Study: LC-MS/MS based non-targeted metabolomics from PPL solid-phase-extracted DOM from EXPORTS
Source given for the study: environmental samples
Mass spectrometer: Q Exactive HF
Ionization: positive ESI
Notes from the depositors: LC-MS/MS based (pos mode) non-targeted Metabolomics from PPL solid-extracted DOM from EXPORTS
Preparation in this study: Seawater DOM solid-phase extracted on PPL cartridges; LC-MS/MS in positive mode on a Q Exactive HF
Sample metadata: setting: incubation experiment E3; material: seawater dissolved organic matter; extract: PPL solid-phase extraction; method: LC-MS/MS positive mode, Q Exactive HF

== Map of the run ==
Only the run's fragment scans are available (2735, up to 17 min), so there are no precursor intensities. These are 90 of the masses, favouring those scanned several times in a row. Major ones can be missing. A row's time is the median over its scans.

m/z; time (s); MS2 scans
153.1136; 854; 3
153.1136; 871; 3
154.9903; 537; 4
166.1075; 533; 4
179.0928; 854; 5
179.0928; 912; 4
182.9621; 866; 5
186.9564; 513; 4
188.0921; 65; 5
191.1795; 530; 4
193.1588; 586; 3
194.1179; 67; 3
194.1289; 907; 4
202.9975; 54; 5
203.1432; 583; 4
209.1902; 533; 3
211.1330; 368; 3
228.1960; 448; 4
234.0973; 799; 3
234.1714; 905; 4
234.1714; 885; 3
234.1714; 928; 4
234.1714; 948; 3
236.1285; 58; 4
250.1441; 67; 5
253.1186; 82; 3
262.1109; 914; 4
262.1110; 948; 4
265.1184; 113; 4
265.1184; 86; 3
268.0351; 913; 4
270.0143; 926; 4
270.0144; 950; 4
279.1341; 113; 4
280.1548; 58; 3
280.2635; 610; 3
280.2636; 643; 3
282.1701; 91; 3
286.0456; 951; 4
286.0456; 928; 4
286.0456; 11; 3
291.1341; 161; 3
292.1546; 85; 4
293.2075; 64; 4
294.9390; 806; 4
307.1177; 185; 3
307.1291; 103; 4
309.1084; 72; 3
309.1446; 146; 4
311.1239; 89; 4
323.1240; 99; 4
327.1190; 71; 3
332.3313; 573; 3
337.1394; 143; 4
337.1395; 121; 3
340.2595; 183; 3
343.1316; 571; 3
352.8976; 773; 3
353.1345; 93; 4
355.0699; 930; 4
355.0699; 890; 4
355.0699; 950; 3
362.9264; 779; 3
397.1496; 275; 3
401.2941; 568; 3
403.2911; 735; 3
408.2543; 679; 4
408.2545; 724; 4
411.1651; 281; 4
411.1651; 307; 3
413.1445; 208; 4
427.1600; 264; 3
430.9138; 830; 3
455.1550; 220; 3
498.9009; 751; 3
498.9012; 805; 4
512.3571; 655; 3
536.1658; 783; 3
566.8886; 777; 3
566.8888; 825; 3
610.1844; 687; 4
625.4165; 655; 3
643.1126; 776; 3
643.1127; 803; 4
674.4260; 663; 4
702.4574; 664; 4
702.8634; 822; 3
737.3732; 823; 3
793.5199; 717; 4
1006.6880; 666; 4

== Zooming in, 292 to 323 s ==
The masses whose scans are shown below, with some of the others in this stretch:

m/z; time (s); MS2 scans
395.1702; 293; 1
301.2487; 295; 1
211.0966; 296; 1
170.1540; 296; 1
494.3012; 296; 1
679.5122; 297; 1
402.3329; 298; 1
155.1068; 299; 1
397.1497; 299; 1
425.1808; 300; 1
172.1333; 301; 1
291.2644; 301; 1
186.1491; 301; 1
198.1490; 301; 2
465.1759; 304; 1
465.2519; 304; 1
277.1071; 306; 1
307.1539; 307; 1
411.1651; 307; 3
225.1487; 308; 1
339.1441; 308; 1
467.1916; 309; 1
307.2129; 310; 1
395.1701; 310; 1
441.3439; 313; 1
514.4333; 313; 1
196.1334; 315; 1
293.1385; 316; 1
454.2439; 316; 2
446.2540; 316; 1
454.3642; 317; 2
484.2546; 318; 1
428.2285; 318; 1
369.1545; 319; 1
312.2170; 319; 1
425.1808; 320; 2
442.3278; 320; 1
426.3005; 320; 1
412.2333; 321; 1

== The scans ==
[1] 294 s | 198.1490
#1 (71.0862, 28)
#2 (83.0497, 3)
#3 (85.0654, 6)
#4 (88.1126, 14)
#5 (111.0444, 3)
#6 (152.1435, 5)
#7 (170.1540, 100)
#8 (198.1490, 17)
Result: Ion formula C11H20NO2+; adduct and structure open. Estimated probability 1.00.
Peak formulas, by exact mass:
71.0862: C5H11+
85.0654: C5H9O+
88.1126: C5H14N+
152.1435: C10H18N+ (CH2O2 lost)
170.1540: C10H20NO+ (CO lost)
198.1490: C11H20NO2+ (precursor)

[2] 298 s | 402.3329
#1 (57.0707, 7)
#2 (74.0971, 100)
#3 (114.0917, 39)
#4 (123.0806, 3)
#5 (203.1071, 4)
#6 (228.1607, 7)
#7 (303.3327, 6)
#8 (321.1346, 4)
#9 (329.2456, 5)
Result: Low-mass fragments fit 114.0917 C6H12NO+, 74.0971 C4H12N+. Formula: undetermined. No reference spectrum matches.

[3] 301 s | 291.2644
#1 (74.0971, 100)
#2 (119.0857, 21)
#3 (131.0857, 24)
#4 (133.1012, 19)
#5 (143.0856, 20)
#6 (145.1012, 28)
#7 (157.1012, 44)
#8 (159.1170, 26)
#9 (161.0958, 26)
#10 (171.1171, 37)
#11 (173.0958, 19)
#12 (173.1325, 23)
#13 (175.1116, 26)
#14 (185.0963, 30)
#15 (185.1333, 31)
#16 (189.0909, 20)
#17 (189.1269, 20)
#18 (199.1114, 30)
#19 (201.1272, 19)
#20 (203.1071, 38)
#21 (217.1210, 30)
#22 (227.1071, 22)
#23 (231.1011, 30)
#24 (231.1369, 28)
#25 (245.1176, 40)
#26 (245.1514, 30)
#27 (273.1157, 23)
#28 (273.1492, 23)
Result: Low-mass fragments fit 74.0971 C4H12N+. Formula: undetermined. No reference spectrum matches.

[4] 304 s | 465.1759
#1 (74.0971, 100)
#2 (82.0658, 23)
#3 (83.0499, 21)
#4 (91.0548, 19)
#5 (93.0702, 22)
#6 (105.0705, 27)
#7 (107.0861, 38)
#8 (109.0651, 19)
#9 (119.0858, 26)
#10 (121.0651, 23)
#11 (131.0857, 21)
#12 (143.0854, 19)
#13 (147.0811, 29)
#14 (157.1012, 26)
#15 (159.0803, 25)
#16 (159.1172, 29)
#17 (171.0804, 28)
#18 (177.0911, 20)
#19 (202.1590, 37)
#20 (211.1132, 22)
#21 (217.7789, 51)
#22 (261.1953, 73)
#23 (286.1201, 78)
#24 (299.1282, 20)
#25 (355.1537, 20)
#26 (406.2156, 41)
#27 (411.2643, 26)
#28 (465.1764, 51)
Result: Tentative composition C23H29O10+. A better scan would help confirm this. Estimated probability 0.76.
Peak formulas, by exact mass:
83.0499: C5H7O+
91.0548: C7H7+
93.0702: C7H9+
105.0705: C8H9+
107.0861: C8H11+
109.0651: C7H9O+
119.0858: C9H11+
121.0651: C8H9O+
131.0857: C10H11+
143.0854: C11H11+
147.0811: C10H11O+
157.1012: C12H13+
159.0803: C11H11O+
159.1172: C12H15+
171.0804: C12H11O+
177.0911: C11H13O2+
211.1132: C15H15O+
286.1201: C17H18O4+•
299.1282: C18H19O4+
465.1764: C23H29O10+ (precursor)

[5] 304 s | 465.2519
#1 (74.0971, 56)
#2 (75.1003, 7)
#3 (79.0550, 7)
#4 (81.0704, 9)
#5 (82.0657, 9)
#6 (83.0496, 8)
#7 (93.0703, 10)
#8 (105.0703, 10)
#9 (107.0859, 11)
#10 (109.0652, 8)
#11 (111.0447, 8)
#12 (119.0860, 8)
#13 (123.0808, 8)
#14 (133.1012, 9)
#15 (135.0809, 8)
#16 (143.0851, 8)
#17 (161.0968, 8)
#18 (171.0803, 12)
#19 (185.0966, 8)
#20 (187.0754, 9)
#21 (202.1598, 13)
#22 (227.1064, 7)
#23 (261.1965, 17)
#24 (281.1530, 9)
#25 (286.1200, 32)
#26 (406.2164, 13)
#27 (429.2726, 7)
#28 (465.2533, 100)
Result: Low-mass fragments fit 135.0809 C9H11O+, 133.1012 C10H13+, 123.0808 C8H11O+, 119.0860 C9H11+, 111.0447 C6H7O2+, 109.0652 C7H9O+, 107.0859 C8H11+, 105.0703 C8H9+, 93.0703 C7H9+, 83.0496 C5H7O+, 82.0657 C5H8N+, 81.0704 C6H9+, 74.0971 C4H12N+. Formula: undetermined. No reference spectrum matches.

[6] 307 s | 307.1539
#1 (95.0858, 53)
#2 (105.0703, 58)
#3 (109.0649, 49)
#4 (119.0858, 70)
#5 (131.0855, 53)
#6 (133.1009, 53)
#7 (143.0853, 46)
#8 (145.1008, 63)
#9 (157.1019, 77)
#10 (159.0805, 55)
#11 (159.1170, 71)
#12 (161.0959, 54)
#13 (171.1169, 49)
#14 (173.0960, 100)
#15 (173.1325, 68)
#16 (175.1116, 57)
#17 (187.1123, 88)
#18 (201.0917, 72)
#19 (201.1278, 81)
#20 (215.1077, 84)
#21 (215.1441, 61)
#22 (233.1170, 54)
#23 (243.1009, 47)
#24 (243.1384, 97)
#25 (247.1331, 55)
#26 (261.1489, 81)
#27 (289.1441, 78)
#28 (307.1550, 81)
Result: Likely formula C17H22O5 ([M+H]+, ion C17H23O5+). Estimated probability 0.75.
Peak formulas, by exact mass:
95.0858: C7H11+
105.0703: C8H9+
109.0649: C7H9O+
119.0858: C9H11+
131.0855: C10H11+
133.1009: C10H13+
143.0853: C11H11+
145.1008: C11H13+
157.1019: C12H13+
159.0805: C11H11O+
159.1170: C12H15+
161.0959: C11H13O+
171.1169: C13H15+
173.0960: C12H13O+
173.1325: C13H17+
175.1116: C12H15O+
187.1123: C13H15O+
201.0917: C13H13O2+
201.1278: C14H17O+
215.1077: C14H15O2+ (C3H8O3 lost)
215.1441: C15H19O+ (C2H4O4 lost)
233.1170: C14H17O3+ (C3H6O2 lost)
243.1384: C16H19O2+ (CH2O2 + H2O lost)
247.1331: C15H19O3+ (C2H4O2 lost)
261.1489: C16H21O3+ (CH2O2 lost)
289.1441: C17H21O4+ (H2O lost)
307.1550: C17H23O5+ (precursor)

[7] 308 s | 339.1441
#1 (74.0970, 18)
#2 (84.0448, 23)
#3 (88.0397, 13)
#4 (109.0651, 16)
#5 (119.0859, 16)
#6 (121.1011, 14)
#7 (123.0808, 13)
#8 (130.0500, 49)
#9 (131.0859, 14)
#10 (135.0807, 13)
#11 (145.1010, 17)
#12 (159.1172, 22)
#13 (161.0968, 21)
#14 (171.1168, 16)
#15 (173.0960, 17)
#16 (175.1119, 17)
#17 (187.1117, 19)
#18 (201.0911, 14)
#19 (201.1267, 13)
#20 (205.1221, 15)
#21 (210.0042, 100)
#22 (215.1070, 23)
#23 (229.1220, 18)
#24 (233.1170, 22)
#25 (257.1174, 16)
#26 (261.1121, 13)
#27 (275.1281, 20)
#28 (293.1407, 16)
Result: Likely formula C17H22O7 ([M+H]+, ion C17H23O7+). Estimated probability 0.94.
Peak formulas, by exact mass:
109.0651: C7H9O+
119.0859: C9H11+
121.1011: C9H13+
123.0808: C8H11O+
131.0859: C10H11+
135.0807: C9H11O+
145.1010: C11H13+
159.1172: C12H15+
161.0968: C11H13O+
171.1168: C13H15+
173.0960: C12H13O+
175.1119: C12H15O+
187.1117: C13H15O+
201.0911: C13H13O2+
205.1221: C13H17O2+
215.1070: C14H15O2+
229.1220: C15H17O2+
233.1170: C14H17O3+
257.1174: C16H17O3+
261.1121: C15H17O4+ (C2H6O3 lost)
275.1281: C16H19O4+ (CH2O2 + H2O lost)

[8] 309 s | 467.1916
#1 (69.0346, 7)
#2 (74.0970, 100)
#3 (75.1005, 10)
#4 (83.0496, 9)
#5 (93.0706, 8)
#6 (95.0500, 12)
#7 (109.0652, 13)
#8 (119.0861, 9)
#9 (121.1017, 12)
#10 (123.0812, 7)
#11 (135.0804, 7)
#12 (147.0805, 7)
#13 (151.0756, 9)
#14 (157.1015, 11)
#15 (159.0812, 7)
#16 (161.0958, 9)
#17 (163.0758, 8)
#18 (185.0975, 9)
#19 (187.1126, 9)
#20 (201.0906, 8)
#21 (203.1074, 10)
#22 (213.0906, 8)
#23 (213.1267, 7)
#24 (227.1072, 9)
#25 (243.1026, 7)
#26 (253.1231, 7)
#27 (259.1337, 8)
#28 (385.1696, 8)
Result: Tentative composition C23H31O10+. A better scan would help confirm this. Some main peaks are unassigned, so the spectrum may be mixed.

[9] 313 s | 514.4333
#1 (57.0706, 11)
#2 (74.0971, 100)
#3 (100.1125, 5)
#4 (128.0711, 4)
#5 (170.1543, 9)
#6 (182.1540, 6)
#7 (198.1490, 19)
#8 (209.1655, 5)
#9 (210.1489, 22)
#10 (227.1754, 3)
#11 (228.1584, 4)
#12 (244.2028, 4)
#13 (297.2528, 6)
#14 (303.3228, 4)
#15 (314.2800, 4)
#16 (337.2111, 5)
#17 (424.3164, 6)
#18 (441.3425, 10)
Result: Low-mass fragments fit 170.1543 C10H20NO+, 100.1125 C6H14N+, 74.0971 C4H12N+. Formula: undetermined. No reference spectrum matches.

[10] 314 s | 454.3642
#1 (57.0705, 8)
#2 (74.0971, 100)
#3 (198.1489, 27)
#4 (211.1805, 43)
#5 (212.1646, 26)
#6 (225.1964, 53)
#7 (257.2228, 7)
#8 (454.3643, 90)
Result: Formula candidates: C25H48N3O4+ 0.56. If right, neutral C25H47N3O4, [M+H]+. Under C25H48N3O4+: peaks explained: 257.2228 C14H29N2O2+, 225.1964 C13H25N2O+, 212.1646 C12H22NO2+, 211.1805 C12H23N2O+, 198.1489 C11H20NO2+, 74.0971 C4H12N+, 57.0705 C4H9+. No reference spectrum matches.

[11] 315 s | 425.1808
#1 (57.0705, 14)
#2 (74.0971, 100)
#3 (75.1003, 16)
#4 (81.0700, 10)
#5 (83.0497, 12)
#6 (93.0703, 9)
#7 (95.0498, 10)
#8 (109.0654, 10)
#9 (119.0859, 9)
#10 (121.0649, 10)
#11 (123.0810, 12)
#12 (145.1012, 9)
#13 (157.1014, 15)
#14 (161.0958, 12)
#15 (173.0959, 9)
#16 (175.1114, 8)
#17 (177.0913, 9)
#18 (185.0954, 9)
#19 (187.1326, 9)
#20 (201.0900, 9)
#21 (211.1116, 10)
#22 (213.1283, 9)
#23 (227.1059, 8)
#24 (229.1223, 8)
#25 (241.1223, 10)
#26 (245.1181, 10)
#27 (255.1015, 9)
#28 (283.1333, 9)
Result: Tentative composition C21H29O9+. A better scan would help confirm this. Some main peaks are unassigned, so the spectrum may be mixed.

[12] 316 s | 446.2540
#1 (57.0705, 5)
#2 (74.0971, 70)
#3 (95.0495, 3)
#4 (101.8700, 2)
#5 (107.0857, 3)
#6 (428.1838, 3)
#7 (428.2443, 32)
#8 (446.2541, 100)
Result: Ion C25H36NO6+; neutral C25H35NO6, RDBE 9; structure open.
Peak formulas, by exact mass:
57.0705: C4H9+
74.0971: C4H12N+
95.0495: C6H7O+
428.2443: C25H34NO5+ (H2O lost)
446.2541: C25H36NO6+ (precursor)

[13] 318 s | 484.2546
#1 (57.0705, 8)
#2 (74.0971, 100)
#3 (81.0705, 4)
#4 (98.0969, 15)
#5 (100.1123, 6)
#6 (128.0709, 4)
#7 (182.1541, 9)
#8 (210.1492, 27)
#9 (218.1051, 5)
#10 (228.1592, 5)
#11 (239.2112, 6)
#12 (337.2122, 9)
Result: Tentative composition C24H38NO9+. This spectrum alone may not be enough to confirm it. Estimated probability 0.72.
Peak formulas, by exact mass:
57.0705: C4H9+
81.0705: C6H9+
182.1541: C11H20NO+
210.1492: C12H20NO2+
228.1592: C12H22NO3+

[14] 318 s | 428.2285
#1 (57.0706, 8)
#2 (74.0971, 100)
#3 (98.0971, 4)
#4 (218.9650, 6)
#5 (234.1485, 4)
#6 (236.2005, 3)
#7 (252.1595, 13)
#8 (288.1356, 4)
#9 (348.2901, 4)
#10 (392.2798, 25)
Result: Tentative composition C21H34NO8+. Estimated probability 0.51.
Peak formulas, by exact mass:
57.0706: C4H9+
74.0971: C4H12N+
252.1595: C14H22NO3+

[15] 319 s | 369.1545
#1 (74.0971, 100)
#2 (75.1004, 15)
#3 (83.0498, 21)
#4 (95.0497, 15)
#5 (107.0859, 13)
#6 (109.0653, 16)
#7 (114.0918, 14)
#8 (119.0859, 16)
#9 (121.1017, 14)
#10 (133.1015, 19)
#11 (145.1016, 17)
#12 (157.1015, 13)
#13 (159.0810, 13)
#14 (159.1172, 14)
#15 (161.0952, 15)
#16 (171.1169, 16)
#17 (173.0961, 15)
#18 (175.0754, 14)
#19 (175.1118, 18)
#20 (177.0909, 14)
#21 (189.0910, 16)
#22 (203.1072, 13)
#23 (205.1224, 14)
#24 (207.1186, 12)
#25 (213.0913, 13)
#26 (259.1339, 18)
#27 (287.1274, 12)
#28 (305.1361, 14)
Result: Tentative composition C18H25O8+. Estimated probability 0.58.
Peak formulas, by exact mass:
83.0498: C5H7O+
95.0497: C6H7O+
107.0859: C8H11+
109.0653: C7H9O+
119.0859: C9H11+
121.1017: C9H13+
133.1015: C10H13+
145.1016: C11H13+
157.1015: C12H13+
159.0810: C11H11O+
159.1172: C12H15+
171.1169: C13H15+
173.0961: C12H13O+
175.0754: C11H11O2+
175.1118: C12H15O+
177.0909: C11H13O2+
189.0910: C12H13O2+
203.1072: C13H15O2+
205.1224: C13H17O2+
259.1339: C16H19O3+

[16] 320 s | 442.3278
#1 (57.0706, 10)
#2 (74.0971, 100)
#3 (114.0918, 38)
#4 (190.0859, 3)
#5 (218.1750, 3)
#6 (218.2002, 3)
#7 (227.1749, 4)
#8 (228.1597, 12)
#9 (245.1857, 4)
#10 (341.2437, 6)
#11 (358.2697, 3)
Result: Tentative composition C23H44N3O5+. Estimated probability 0.63.
Peak formulas, by exact mass:
57.0706: C4H9+
74.0971: C4H12N+
114.0918: C6H12NO+
228.1597: C12H22NO3+
245.1857: C12H25N2O3+
341.2437: C18H33N2O4+

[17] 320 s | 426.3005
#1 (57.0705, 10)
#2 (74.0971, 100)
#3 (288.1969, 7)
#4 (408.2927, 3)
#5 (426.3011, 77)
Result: Ion formula C27H40NO3+; adduct and structure open. Estimated probability 0.97.
Peak formulas, by exact mass:
57.0705: C4H9+
74.0971: C4H12N+
288.1969: C18H26NO2+
426.3011: C27H40NO3+ (precursor)

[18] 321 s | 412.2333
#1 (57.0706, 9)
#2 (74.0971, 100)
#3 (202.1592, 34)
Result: Formula candidates: C21H34NO7+ 0.78. Under C21H34NO7+: fragments: 202.1592 C14H20N+, 57.0706 C4H9+. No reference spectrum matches.

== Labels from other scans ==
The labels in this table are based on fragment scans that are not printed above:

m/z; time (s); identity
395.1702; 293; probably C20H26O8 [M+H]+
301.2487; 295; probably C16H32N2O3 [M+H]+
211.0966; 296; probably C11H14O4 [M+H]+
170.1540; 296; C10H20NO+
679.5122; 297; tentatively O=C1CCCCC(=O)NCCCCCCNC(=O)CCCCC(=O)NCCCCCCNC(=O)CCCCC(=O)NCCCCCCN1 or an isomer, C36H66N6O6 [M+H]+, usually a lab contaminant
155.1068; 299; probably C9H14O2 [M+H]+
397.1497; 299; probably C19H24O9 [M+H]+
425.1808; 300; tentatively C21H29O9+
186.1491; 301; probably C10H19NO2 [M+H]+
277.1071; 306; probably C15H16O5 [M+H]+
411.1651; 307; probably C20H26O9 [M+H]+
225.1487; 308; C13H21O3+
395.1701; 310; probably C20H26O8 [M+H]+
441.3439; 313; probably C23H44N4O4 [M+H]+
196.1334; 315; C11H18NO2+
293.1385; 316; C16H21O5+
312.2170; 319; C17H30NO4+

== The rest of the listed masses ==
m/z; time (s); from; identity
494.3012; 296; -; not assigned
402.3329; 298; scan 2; not assigned
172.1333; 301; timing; probably [M+NH4]+ of the molecule that gives 155.1068 (C9H14O2)
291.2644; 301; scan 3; not assigned
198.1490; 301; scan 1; C11H20NO2+
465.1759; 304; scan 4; tentatively C23H29O10+
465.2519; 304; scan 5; not assigned
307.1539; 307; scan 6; probably C17H22O5 [M+H]+
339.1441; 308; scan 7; probably C17H22O7 [M+H]+
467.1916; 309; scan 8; tentatively C23H31O10+ (the spectrum may be mixed)
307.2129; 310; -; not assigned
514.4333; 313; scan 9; not assigned
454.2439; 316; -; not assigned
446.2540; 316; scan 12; C25H36NO6+
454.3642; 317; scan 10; not assigned
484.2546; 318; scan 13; tentatively C24H38NO9+
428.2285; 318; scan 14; tentatively C21H34NO8+
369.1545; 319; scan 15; tentatively C18H25O8+
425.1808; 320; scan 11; tentatively C21H29O9+ (the spectrum may be mixed)
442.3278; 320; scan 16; tentatively C23H44N3O5+
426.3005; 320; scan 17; C27H40NO3+
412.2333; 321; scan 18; not assigned

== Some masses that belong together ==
- At 299 s, 2 masses probably come from one molecule, C9H14O2: 155.1068 [M+H]+ and 172.1333 [M+NH4]+.